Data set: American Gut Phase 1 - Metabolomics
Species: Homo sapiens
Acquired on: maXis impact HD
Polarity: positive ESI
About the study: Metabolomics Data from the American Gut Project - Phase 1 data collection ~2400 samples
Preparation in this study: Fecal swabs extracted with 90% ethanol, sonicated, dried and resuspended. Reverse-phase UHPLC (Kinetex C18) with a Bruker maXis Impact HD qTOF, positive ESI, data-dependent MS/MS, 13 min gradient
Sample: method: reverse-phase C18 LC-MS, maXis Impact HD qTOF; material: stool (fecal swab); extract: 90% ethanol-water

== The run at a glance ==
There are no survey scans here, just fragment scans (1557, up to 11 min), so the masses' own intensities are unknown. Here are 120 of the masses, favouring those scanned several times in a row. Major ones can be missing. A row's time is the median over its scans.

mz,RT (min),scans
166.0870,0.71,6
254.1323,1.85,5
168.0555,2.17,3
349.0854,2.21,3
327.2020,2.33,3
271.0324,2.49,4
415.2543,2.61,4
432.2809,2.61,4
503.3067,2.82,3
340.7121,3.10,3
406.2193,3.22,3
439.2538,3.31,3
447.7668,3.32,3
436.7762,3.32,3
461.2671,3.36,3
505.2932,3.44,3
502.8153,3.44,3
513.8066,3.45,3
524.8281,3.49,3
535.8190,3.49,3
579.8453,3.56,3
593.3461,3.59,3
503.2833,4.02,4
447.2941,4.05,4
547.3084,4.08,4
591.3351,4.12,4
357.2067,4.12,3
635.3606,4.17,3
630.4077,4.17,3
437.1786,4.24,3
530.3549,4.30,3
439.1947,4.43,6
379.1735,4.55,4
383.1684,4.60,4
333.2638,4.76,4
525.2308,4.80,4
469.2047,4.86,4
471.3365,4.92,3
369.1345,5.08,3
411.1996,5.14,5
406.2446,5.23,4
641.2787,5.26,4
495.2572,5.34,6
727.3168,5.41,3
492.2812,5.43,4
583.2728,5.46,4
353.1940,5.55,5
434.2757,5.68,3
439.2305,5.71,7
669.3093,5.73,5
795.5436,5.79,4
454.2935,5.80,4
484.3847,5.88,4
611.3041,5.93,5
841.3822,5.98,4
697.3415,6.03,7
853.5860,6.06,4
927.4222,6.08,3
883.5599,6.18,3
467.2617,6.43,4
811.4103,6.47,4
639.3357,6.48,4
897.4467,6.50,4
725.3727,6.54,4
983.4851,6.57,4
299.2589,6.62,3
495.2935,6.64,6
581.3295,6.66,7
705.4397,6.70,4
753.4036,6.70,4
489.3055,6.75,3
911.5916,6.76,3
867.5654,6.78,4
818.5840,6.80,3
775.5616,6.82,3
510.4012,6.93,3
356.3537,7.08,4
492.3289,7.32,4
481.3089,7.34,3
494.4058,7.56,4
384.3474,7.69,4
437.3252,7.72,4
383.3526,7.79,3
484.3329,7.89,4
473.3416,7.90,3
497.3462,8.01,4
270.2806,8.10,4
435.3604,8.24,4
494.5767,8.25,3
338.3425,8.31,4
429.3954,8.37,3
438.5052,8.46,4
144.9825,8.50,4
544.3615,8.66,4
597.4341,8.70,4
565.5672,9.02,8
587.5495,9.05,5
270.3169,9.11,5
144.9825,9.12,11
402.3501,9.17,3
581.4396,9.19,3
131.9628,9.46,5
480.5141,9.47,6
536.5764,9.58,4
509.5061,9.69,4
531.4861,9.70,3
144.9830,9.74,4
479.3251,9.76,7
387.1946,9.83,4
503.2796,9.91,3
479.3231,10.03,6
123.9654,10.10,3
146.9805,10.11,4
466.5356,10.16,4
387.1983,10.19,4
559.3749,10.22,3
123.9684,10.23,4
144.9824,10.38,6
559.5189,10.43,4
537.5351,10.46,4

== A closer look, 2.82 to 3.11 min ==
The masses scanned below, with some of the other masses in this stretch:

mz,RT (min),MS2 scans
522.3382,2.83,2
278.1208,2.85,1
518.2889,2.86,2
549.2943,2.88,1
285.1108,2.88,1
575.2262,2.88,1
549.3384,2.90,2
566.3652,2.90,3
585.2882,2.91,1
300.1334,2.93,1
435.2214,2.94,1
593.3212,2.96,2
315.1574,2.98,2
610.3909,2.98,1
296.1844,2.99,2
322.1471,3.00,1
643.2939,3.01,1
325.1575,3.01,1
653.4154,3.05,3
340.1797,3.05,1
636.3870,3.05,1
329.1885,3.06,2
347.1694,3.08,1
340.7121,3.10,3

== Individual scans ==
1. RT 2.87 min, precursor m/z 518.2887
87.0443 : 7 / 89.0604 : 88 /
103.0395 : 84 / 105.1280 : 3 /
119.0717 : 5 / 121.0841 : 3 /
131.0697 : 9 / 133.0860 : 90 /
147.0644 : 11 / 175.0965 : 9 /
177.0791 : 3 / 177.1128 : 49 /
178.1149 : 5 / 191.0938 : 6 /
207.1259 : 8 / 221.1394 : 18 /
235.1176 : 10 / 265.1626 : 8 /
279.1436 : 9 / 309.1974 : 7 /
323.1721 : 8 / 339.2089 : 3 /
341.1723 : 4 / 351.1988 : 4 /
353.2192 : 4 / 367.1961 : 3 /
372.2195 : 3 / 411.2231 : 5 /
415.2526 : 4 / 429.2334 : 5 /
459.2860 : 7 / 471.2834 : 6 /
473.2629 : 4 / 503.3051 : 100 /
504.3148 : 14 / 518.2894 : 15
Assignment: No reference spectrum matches. No confident formula. Fragments with one fitting formula: 103.0395 C4H7O3+, 89.0604 C4H9O2+, 87.0443 C4H7O2+.

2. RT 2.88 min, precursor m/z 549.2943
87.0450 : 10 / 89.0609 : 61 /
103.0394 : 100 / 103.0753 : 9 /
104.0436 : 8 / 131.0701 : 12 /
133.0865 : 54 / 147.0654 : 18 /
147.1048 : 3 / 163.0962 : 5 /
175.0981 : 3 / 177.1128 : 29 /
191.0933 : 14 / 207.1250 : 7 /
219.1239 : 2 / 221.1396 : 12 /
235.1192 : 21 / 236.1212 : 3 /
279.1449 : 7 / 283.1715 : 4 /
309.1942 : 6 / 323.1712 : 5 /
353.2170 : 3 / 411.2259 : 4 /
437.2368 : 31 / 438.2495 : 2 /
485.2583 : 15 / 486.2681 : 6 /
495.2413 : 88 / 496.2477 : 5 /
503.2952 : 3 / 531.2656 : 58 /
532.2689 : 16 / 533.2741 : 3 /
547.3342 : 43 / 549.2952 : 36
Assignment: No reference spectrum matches. No confident formula. Fragments with one fitting formula: 103.0394 C4H7O3+.

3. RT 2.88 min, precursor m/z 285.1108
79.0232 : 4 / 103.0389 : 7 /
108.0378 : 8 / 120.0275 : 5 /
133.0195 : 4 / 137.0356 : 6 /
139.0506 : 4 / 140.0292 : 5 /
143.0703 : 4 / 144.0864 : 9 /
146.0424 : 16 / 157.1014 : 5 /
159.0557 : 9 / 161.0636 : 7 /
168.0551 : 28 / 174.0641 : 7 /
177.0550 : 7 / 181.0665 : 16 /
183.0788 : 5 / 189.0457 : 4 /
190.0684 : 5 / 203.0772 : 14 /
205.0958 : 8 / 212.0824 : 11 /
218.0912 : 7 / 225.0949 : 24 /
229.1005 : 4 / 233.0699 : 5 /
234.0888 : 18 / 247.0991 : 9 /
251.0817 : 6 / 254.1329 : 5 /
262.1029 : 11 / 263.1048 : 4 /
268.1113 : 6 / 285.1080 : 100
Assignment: Ion formula probably C15H18NaO4+. This scan alone may not settle the call.

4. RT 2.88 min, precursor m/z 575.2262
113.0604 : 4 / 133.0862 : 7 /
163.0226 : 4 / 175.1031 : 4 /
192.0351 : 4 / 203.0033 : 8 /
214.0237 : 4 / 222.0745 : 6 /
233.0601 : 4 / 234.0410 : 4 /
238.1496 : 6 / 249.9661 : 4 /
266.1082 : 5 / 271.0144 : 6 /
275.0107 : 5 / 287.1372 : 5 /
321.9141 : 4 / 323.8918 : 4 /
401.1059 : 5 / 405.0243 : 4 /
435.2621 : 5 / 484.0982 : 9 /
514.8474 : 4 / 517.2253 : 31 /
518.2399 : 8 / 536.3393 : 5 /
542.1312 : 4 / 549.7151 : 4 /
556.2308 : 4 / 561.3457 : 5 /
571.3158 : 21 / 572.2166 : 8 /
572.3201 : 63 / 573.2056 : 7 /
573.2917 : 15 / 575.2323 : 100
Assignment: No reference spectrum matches. No confident formula. Fragments with one fitting formula: 113.0604 C6H9O2+.

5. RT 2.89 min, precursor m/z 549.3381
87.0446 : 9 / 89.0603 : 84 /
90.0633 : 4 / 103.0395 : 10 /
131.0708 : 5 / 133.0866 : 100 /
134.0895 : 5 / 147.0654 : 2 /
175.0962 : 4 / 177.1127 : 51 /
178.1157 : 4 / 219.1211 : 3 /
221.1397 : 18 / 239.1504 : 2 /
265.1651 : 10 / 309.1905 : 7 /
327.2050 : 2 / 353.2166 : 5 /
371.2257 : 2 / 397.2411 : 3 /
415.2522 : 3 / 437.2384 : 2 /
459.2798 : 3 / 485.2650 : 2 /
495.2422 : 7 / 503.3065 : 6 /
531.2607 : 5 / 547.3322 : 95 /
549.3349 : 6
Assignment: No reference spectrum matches. No confident formula. Fragments with one fitting formula: 131.0708 C6H11O3+, 103.0395 C4H7O3+, 89.0603 C4H9O2+, 87.0446 C4H7O2+.

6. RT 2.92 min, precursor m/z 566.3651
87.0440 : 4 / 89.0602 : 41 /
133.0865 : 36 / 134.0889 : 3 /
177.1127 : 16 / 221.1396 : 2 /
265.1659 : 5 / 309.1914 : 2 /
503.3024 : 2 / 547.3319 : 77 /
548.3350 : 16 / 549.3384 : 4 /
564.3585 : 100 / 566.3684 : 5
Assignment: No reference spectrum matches. No confident formula. Fragments with one fitting formula: 89.0602 C4H9O2+.

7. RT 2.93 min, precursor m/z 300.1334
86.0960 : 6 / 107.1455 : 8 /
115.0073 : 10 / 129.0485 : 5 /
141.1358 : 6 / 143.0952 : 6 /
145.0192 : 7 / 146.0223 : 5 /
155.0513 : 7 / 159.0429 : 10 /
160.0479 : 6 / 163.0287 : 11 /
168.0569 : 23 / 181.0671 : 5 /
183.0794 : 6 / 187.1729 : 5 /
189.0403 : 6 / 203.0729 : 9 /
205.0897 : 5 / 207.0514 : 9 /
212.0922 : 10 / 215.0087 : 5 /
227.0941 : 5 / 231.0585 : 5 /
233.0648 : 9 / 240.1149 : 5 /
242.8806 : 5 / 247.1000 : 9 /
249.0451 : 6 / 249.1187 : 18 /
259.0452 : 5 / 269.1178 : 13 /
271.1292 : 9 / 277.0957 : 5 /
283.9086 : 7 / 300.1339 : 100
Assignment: Ion formula probably C11H19ClN7O+. This scan alone may not settle the call.

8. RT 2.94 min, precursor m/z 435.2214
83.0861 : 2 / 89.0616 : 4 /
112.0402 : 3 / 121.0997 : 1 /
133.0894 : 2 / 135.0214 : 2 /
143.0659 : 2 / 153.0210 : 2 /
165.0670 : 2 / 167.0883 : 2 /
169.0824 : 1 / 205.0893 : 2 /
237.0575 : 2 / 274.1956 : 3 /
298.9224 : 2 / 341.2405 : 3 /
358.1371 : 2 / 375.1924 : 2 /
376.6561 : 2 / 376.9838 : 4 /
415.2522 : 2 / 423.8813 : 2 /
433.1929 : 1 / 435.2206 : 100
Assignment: Ion formula probably C18H36NaO10+. This ion alone may not settle the call.

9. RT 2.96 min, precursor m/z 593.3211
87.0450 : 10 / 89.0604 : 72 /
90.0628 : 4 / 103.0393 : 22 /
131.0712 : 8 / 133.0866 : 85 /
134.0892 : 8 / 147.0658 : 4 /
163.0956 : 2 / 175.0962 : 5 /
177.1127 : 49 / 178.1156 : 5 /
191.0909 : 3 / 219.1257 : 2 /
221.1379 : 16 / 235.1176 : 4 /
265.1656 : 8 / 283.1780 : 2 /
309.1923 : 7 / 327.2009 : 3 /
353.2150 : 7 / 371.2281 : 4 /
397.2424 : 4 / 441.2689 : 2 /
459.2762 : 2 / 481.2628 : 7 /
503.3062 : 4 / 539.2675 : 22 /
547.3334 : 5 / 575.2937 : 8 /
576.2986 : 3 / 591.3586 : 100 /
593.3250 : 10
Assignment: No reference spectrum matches. No confident formula. Fragments with one fitting formula: 103.0393 C4H7O3+, 89.0604 C4H9O2+.

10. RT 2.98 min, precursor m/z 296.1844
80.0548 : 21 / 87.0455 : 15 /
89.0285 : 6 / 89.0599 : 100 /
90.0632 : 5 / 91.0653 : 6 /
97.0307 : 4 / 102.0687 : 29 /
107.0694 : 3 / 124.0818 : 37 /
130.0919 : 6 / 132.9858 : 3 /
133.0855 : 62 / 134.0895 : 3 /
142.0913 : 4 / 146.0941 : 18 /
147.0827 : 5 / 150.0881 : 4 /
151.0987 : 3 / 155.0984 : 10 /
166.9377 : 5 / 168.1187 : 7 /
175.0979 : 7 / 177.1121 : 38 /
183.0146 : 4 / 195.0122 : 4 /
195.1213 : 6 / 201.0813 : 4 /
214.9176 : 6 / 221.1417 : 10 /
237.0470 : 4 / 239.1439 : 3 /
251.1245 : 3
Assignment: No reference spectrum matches. Candidate ion formulas, none certain: C16H26NO4+, score 0.24. Fragments with one fitting formula: 89.0599 C4H9O2+.

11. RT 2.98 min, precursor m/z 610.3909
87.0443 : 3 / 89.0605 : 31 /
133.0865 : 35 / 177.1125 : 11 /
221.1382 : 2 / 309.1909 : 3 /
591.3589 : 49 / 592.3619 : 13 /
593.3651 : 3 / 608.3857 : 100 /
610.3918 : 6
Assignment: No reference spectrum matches. No confident formula. Fragments with one fitting formula: 89.0605 C4H9O2+.

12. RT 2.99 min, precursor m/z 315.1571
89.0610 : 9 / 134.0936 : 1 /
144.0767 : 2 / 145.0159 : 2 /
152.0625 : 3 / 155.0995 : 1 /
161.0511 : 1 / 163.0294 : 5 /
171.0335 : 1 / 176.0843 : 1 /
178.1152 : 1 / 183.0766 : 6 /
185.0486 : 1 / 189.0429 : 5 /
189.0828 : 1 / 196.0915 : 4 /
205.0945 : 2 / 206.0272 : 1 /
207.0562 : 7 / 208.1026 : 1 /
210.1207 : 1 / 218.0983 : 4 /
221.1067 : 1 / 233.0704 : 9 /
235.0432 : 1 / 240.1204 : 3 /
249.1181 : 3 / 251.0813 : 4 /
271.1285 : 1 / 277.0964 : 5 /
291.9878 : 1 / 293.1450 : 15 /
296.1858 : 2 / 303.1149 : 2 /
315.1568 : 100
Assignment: Ion formula probably C19H23O4+. This scan alone may not settle the call.

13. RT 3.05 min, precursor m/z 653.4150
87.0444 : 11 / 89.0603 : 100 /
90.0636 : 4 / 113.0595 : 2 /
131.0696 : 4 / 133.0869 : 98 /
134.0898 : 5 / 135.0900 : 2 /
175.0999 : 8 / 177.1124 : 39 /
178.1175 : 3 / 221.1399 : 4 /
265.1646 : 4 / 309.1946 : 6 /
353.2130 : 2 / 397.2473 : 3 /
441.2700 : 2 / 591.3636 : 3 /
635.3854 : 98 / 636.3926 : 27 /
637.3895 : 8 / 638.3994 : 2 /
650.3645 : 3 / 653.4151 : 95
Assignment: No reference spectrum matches. No confident formula. Fragments with one fitting formula: 89.0603 C4H9O2+, 87.0444 C4H7O2+.

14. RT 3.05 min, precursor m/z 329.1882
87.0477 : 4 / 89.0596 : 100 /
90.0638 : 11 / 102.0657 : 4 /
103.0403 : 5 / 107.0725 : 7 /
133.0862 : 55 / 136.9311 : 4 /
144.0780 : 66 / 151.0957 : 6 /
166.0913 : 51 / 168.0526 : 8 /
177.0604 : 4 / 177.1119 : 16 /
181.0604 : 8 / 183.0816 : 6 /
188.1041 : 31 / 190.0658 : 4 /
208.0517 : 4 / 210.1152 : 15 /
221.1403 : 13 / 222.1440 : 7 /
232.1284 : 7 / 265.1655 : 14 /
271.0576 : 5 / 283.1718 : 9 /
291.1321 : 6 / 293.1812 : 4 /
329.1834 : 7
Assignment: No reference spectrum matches. No confident formula. Fragments with one fitting formula: 89.0596 C4H9O2+.

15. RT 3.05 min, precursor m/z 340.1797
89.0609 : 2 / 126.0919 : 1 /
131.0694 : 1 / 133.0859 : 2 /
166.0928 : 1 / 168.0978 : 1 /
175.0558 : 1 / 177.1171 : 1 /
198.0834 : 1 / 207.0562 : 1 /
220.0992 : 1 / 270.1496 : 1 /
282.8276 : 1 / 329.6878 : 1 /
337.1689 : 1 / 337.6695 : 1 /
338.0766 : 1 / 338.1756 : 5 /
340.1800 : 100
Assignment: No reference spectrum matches. No confident formula. Fragments with one fitting formula: 126.0919 C7H12NO+.

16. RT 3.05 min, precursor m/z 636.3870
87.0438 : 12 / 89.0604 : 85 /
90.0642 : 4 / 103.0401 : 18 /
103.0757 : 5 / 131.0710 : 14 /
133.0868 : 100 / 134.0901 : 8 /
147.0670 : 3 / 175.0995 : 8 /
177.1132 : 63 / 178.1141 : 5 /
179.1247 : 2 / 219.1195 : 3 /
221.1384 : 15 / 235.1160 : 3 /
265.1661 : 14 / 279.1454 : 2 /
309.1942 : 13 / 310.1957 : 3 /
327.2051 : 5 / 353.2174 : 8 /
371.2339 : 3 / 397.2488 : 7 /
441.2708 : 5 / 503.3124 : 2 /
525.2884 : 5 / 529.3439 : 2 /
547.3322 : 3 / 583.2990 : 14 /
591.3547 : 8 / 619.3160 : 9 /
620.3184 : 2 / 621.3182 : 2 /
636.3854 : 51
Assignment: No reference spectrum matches. No confident formula. Fragments with one fitting formula: 131.0710 C6H11O3+, 89.0604 C4H9O2+, 87.0438 C4H7O2+.

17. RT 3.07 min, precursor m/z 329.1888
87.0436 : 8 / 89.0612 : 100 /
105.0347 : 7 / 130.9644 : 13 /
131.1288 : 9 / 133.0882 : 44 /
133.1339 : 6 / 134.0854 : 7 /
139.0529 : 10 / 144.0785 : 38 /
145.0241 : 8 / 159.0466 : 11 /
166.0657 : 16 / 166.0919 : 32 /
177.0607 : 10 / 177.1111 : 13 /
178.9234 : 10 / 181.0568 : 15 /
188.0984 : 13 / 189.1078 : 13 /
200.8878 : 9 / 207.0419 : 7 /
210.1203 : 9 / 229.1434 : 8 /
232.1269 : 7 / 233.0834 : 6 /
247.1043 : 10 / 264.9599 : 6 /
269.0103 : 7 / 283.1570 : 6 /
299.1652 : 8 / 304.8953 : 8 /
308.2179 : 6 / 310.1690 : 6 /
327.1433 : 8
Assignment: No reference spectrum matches. No confident formula. Fragments with one fitting formula: 133.1339 C6H17N2O+, 131.1288 C5H15N4+, 87.0436 C4H7O2+.

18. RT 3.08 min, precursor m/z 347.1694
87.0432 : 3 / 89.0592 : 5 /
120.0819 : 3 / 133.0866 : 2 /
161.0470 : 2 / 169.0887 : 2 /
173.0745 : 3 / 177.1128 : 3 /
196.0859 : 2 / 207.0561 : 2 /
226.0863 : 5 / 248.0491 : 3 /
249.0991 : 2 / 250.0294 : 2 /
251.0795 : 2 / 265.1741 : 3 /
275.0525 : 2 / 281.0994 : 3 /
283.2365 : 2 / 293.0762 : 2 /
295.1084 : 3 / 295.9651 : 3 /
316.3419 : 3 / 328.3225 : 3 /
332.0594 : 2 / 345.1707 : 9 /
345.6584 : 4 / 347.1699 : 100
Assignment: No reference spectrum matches. No confident formula. Fragments with one fitting formula: 89.0592 C4H9O2+, 87.0432 C4H7O2+.

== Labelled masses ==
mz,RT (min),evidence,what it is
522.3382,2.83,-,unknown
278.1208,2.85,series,"probably an ethoxylated polymer, in a series with steps of C2H4O"
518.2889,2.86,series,"probably an ethoxylated polymer, in a series with steps of C2H4O"
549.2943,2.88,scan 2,unknown
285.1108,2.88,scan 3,"tentatively C15H18NaO4+, in a PEG-type series, so probably a contaminant"
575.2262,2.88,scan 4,unknown
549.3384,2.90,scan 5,unknown
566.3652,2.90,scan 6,unknown
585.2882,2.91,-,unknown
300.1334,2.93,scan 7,tentatively C11H19ClN7O+
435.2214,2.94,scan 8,tentatively C18H36NaO10+
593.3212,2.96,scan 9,unknown
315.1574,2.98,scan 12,tentatively C19H23O4+
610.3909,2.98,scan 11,unknown
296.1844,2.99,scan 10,unknown
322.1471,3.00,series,"probably an ethoxylated polymer, in a series with steps of C2H4O"
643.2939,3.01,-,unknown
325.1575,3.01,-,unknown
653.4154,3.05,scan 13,unknown
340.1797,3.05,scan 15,unknown
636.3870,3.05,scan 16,unknown
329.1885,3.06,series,"probably an ethoxylated polymer, in a series with steps of C2H4O"
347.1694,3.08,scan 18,unknown
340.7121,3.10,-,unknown